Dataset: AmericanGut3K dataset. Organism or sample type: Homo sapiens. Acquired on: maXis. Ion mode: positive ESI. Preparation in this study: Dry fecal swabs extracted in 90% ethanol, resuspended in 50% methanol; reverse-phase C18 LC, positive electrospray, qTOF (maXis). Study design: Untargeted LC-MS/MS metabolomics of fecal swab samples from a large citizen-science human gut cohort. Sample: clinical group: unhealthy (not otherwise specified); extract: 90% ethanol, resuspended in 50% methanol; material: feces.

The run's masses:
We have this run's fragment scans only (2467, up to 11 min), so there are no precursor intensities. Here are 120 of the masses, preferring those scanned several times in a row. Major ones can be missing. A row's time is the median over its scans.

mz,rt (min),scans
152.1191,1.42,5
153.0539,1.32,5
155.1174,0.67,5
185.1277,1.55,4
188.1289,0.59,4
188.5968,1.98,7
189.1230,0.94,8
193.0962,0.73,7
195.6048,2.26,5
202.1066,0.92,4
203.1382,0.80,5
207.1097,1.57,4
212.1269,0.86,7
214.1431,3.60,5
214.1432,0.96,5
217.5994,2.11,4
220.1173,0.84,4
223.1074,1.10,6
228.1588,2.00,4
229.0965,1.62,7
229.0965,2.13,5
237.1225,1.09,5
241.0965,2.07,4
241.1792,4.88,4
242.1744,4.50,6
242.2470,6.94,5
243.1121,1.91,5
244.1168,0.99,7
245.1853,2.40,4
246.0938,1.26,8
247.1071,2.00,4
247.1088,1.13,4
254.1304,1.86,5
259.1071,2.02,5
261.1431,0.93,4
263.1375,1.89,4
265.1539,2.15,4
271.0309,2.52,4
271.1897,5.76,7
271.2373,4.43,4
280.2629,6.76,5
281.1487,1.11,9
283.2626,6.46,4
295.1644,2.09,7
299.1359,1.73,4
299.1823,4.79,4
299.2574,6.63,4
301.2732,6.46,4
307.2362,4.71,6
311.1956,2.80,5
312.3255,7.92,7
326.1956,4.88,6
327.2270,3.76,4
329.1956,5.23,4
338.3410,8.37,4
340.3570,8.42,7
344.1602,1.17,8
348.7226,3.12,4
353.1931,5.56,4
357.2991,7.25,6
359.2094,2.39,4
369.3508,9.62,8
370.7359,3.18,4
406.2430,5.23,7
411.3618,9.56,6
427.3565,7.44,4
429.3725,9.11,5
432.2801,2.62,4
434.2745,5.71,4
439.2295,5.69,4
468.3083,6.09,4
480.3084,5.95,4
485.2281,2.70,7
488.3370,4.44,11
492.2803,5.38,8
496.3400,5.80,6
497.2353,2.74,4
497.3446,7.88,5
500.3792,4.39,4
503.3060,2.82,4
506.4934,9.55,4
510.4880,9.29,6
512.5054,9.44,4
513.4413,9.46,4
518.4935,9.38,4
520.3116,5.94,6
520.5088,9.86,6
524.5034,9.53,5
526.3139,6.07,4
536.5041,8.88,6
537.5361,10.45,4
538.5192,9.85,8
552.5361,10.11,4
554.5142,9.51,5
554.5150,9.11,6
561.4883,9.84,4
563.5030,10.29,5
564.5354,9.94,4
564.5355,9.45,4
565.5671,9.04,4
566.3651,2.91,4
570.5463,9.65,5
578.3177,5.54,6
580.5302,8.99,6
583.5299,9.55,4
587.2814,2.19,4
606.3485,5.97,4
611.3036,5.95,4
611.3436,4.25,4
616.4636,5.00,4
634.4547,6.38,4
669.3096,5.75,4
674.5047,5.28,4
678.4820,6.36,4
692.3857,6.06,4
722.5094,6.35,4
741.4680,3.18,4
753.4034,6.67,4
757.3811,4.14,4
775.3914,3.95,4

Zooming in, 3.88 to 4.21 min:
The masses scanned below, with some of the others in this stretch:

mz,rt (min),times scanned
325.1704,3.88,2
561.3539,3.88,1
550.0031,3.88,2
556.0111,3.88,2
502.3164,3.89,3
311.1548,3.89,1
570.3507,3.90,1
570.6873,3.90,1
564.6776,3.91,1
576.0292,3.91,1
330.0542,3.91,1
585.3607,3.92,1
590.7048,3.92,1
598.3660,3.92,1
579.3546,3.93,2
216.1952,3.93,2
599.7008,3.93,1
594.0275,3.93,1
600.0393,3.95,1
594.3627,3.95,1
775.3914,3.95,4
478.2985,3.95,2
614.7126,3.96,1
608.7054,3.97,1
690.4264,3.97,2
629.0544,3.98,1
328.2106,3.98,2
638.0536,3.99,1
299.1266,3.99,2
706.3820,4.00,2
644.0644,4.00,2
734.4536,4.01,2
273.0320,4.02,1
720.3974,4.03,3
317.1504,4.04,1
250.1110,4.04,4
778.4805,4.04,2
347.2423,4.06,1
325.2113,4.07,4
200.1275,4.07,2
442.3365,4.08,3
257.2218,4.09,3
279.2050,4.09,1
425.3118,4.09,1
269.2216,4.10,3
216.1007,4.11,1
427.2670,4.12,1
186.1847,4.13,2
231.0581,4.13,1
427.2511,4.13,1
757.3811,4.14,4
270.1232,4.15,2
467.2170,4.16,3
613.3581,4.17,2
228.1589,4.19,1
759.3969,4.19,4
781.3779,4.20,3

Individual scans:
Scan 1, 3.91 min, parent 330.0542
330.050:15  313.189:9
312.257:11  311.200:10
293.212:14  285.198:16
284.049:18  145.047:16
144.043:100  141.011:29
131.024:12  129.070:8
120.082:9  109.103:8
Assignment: C15H12N3O4S+; most likely C15H11N3O4S as [M+H]+. No structure assigned.
Peak formulas, by exact mass:
  330.050 C15H12N3O4S+ (precursor)
  284.049 C14H10N3O2S+ (loss of CH2O2)
  144.043 C9H6NO+
  141.011 C5H5N2OS+
  129.070 C10H9+
Candidates for C15H11N3O4S [M+H]+, with the chance of each:
  Indolokine A3, O=C(O)CNC(=O)c1csc(C(=O)c2c[nH]c3ccccc23)n1: 48%
  COC(=O)C=C1SC(=NN=Cc2ccc3ccoc3c2)NC1=O: 8%
  other: 44%

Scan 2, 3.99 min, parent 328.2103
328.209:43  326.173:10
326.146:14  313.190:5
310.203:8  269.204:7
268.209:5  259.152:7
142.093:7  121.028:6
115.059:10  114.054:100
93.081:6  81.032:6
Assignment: Best ion formula, uncertain: C17H30NO5+. A better scan would help confirm this.
Peak formulas, by exact mass:
  328.209 C17H30NO5+ (precursor)
  259.152 C13H23O5+ (loss of C4H7N)
  121.028 C7H5O2+
  114.054 C5H8NO2+

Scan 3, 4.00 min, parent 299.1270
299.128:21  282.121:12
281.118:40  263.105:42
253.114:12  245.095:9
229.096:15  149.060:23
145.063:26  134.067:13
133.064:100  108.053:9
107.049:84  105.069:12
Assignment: Likely Enterolactone, O=C1OCC(Cc2cccc(O)c2)C1Cc1cccc(O)c1 (C18H18O4, [M+H]+). Class: Furanoid lignans.
Peak formulas, by exact mass:
  299.128 C18H19O4+ (precursor)
  281.118 C18H17O3+ (loss of H2O)
  263.105 C18H15O2+ (loss of 2 H2O)
  245.095 C18H13O+ (loss of 3 H2O)
  149.060 C9H9O2+
  133.064 C9H9O+
  107.049 C7H7O+ from *Cc1cccc(O)c1
  105.069 C8H9+
Candidates for C18H18O4 [M+H]+, with the chance of each:
  Enterolactone, O=C1OCC(Cc2cccc(O)c2)C1Cc1cccc(O)c1: 86%
  other: 14%

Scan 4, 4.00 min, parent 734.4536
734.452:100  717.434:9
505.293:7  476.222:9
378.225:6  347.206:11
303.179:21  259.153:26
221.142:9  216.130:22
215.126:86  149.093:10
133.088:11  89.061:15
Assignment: C33H68NO16+; most likely C33H64O16 as [M+NH4]+. No structure assigned. A better scan would help confirm this.
Peak formulas, by exact mass:
  734.452 C33H68NO16+ (precursor)
  378.225 C21H32NO5+
  347.206 C17H31O7+
  303.179 C15H27O6+
  259.153 C13H23O5+
  215.126 C11H19O4+
Candidates for C33H64O16 [M+NH4]+, with the chance of each:
  O=C(O)CCCCCCCC(=O)OCCOCCOCCOCCOCCOCCOCCOCCOCCOCCOCCOCCO (in silico): 16%
  other: 84%

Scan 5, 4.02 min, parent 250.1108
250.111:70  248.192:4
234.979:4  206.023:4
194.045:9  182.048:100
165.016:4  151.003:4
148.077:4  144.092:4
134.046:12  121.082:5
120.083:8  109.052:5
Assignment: Best ion formula, uncertain: C11H16N5S+. A better scan would help confirm this. Some main peaks are unassigned, so the spectrum may be mixed.

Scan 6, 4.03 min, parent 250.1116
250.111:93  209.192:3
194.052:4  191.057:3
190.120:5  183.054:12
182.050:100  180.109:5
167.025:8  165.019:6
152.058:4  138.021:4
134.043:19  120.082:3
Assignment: C11H16N5S+; most likely C11H15N5S as [M+H]+. No structure assigned. A better scan would help confirm this.
Peak formulas, by exact mass:
  250.111 C11H16N5S+ (precursor)
  182.050 C6H8N5S+ (loss of C5H8)
Candidates for C11H15N5S [M+H]+, with the chance of each:
  N-(3-methylbut-2-enyl)-2-methylsulfanyl-7H-purin-6-amine, CSc1nc(NCC=C(C)C)c2[nH]cnc2n1: 17%
  other: 83%

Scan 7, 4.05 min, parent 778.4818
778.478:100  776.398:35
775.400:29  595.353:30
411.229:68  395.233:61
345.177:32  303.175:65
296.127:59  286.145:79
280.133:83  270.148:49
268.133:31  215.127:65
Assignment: Best ion formula, uncertain: C35H72NO17+. A better scan would help confirm this.
Peak formulas, by exact mass:
  778.478 C35H72NO17+ (precursor)
  411.229 C29H31O2+
  345.177 C16H27NO7+•
  303.175 C22H23O+
  296.127 C18H18NO3+
  280.133 C18H18NO2+
  270.148 C17H20NO2+
  268.133 C17H18NO2+
  215.127 C11H19O4+

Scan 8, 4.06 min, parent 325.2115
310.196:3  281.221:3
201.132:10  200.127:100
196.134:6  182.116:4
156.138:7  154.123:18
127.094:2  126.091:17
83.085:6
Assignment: Best ion formula, uncertain: C17H29N2O4+.
Peak formulas, by exact mass:
  200.127 C10H18NO3+
  196.134 C11H18NO2+
  156.138 C9H18NO+
  154.123 C9H16NO+
  126.091 C7H12NO+
  83.085 C6H11+

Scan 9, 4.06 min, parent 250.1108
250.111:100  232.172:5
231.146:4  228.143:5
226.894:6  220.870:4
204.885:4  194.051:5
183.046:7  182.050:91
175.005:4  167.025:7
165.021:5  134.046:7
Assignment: C11H16N5S+; most likely C11H15N5S as [M+H]+. No structure assigned. A better scan would help confirm this.
Peak formulas, by exact mass:
  250.111 C11H16N5S+ (precursor)
  182.050 C6H8N5S+ (loss of C5H8)
  134.046 C5H4N5+
Candidates for C11H15N5S [M+H]+, with the chance of each:
  N-(3-methylbut-2-enyl)-2-methylsulfanyl-7H-purin-6-amine, CSc1nc(NCC=C(C)C)c2[nH]cnc2n1: 17%
  other: 83%

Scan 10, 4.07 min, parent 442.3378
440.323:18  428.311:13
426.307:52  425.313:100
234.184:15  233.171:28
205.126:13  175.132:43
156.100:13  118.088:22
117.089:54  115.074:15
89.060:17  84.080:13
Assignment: Best ion formula, uncertain: C21H48NO8+. A better scan would help confirm this.

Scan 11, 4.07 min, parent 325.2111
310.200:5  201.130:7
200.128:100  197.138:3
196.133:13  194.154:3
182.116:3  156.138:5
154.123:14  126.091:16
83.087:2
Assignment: Best ion formula, uncertain: C17H29N2O4+.
Peak formulas, by exact mass:
  200.128 C10H18NO3+
  196.133 C11H18NO2+
  156.138 C9H18NO+
  154.123 C9H16NO+
  126.091 C7H12NO+

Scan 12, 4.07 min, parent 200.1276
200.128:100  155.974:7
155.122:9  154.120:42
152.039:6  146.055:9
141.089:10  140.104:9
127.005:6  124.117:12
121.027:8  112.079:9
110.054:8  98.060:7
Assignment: Best ion formula, uncertain: C10H18NO3+.

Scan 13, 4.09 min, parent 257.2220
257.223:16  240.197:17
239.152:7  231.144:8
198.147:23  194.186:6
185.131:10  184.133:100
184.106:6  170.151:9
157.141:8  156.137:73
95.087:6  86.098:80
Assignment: C14H29N2O2+; most likely C14H28N2O2 as [M+H]+. No structure assigned. A better scan would help confirm this.
Peak formulas, by exact mass:
  257.223 C14H29N2O2+ (precursor)
  184.133 C10H18NO2+ (loss of C4H11N)
  156.137 C9H18NO+
Candidates for C14H28N2O2 [M+H]+, with the chance of each:
  CCCC(=O)N(CC)C(CC)C(=O)N(CC)CC (in silico): 14%
  other: 86%

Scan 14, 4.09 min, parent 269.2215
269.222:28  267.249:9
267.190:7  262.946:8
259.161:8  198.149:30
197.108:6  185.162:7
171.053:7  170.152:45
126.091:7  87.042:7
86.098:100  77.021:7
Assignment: Best ion formula, uncertain: C15H29N2O2+. A better scan would help confirm this.

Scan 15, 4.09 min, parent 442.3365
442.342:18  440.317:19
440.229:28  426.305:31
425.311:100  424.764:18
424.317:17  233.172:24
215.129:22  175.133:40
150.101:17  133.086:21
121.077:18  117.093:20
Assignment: Best ion formula, uncertain: C21H48NO8+. A better scan would help confirm this.

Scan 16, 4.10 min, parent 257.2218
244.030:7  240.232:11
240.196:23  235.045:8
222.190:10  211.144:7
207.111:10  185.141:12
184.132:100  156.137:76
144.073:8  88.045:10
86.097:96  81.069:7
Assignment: C14H29N2O2+; most likely C14H28N2O2 as [M+H]+. No structure assigned.
Peak formulas, by exact mass:
  240.196 C14H26NO2+ (loss of NH3)
  184.132 C10H18NO2+ (loss of C4H11N)
  156.137 C9H18NO+
Candidates for C14H28N2O2 [M+H]+, with the chance of each:
  CCCC(=O)N(CC)C(CC)C(=O)N(CC)CC (in silico): 20%
  other: 80%

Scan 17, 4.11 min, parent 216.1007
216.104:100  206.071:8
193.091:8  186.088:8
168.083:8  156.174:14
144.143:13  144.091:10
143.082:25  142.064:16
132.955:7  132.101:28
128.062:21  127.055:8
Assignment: By mass alone: 142.064 C10H8N+.

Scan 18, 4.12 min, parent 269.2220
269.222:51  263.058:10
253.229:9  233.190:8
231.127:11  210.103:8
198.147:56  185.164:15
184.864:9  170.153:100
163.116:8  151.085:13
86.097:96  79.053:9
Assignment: C15H29N2O2+; most likely C15H28N2O2 as [M+H]+. No structure assigned.
Peak formulas, by exact mass:
  269.222 C15H29N2O2+ (precursor)
  198.147 C11H20NO2+ (loss of C4H9N)
  185.164 C10H21N2O+ (loss of C5H8O)
  170.153 C10H20NO+ (loss of C5H9NO)
  86.097 C5H12N+

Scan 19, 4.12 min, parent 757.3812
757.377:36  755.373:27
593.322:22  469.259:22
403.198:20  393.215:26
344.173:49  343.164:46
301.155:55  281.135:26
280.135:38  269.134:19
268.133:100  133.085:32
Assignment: No confident match or formula.

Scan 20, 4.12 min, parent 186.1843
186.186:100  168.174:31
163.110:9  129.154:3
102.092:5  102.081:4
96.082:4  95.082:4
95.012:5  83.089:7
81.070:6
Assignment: Best ion formula, uncertain: C11H24NO+.
Peak formulas, by exact mass:
  186.186 C11H24NO+ (precursor)
  168.174 C11H22N+ (loss of H2O)
  102.092 C5H12NO+ (loss of C6H12)
  81.070 C6H9+

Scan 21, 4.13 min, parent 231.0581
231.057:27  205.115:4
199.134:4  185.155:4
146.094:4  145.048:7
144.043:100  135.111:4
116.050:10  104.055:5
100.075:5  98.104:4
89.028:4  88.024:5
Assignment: Best ion formula, uncertain: C12H11N2OS+. This spectrum alone may not be enough to confirm it.
Peak formulas, by exact mass:
  231.057 C12H11N2OS+ (precursor)
  144.043 C9H6NO+ (loss of C3H5NS)
  116.050 C8H6N+
Candidates for C12H10N2OS [M+H]+, with the chance of each:
  3-(4,5-dihydro-1,3-thiazole-2-carbonyl)-1H-indole, O=C(C1=NCCS1)c1c[nH]c2ccccc12: 40%
  other: 60%

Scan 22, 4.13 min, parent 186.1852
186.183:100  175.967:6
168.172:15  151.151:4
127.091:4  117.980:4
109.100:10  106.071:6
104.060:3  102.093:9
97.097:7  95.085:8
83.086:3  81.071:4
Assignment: By mass alone: 83.086 C6H11+.

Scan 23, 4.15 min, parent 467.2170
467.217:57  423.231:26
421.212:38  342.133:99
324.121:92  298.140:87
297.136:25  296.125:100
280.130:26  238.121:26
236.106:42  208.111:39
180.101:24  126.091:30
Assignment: Composition C26H31N2O6+; not identified further.
Peak formulas, by exact mass:
  467.217 C26H31N2O6+ (precursor)
  421.212 C25H29N2O4+ (loss of CH2O2)
  342.133 C19H20NO5+
  324.121 C19H18NO4+
  298.140 C15H22O6+•
  297.136 C18H19NO3+•
  296.125 C15H20O6+•
  280.130 C15H20O5+•
  238.121 C16H16NO+
  236.106 C16H14NO+
  208.111 C15H14N+
  180.101 C10H14NO2+
  126.091 C7H12NO+

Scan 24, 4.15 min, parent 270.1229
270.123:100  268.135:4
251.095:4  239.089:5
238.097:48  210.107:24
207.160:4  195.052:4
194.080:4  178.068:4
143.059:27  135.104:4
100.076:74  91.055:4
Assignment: Neutral losses: CH4O to 238.097. By mass alone: 100.076 C5H10NO+.

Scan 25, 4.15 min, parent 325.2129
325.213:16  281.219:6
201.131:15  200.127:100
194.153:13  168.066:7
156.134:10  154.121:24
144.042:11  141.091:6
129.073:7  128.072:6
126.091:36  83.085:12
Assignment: By mass alone: 141.091 C8H13O2+, 83.085 C6H11+.

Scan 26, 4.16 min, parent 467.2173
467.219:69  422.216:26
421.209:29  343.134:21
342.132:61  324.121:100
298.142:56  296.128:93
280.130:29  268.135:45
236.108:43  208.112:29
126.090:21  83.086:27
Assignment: Composition C26H31N2O6+; not identified further.
Peak formulas, by exact mass:
  467.219 C26H31N2O6+ (precursor)
  421.209 C25H29N2O4+ (loss of CH2O2)
  342.132 C19H20NO5+
  324.121 C19H18NO4+
  298.142 C18H20NO3+
  296.128 C18H18NO3+
  280.130 C15H20O5+•
  208.112 C15H14N+
  126.090 C7H12NO+

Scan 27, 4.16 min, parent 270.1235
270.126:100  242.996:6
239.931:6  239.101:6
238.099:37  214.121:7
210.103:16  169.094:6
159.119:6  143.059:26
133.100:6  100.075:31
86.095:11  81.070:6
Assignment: Neutral losses: C2H4O2 to 210.103. By mass alone: 81.070 C6H9+.

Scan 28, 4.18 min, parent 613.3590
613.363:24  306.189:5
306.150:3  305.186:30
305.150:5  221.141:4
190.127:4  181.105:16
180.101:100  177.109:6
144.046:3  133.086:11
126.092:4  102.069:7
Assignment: Best ion formula, uncertain: C33H49N4O7+.
Peak formulas, by exact mass:
  613.363 C33H49N4O7+ (precursor)
  305.186 C17H25N2O3+
  305.150 C16H21N2O4+
  180.101 C10H14NO2+
  126.092 C7H12NO+

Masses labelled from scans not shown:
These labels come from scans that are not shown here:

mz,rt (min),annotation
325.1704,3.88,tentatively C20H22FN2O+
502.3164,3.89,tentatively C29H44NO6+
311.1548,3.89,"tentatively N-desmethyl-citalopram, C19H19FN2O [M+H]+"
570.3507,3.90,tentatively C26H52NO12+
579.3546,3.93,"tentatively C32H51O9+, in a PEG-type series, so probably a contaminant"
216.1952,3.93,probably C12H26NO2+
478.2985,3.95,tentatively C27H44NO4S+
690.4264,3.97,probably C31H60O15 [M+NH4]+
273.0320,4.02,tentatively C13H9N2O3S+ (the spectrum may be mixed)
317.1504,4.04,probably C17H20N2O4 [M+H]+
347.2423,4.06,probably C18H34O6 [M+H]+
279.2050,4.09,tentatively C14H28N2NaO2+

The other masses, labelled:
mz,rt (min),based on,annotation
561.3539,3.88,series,"likely a PEG-type polymer or detergent, in a series with steps of C2H4O"
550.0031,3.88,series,"likely a PEG-type polymer or detergent, in a series with steps of C2H4O"
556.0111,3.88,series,"likely a PEG-type polymer or detergent, in a series with steps of C2H4O"
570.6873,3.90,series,"likely a PEG-type polymer or detergent, in a series with steps of C2H4O"
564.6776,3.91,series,"likely a PEG-type polymer or detergent, in a series with steps of C2H4O"
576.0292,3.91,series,"likely a PEG-type polymer or detergent, in a series with steps of C2H4O"
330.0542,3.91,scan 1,probably C15H11N3O4S [M+H]+
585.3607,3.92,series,"likely a PEG-type polymer or detergent, in a series with steps of C2H4O"
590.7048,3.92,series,"likely a PEG-type polymer or detergent, in a series with steps of C2H4O"
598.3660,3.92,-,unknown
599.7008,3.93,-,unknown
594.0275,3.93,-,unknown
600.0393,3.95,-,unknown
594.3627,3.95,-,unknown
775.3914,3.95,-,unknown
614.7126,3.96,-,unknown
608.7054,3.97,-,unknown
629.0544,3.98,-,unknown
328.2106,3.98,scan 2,tentatively C17H30NO5+
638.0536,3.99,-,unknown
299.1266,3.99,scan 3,"likely Enterolactone, C18H18O4 [M+H]+"
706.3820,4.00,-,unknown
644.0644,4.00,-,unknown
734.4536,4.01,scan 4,probably C33H64O16 [M+NH4]+
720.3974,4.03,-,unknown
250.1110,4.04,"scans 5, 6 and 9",probably C11H15N5S [M+H]+
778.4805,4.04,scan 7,tentatively C35H72NO17+
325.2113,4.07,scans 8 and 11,tentatively C17H29N2O4+
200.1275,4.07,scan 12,tentatively C10H18NO3+
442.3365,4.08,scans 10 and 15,tentatively C21H48NO8+
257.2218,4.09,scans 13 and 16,probably C14H28N2O2 [M+H]+
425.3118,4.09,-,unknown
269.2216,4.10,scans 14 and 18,probably C15H28N2O2 [M+H]+
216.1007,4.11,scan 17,unknown
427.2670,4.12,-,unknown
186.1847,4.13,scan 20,tentatively C11H24NO+
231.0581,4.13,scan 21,tentatively C12H11N2OS+
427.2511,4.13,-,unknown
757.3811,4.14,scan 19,unknown
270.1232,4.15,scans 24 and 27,unknown
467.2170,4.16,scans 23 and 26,C26H31N2O6+
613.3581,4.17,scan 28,tentatively C33H49N4O7+
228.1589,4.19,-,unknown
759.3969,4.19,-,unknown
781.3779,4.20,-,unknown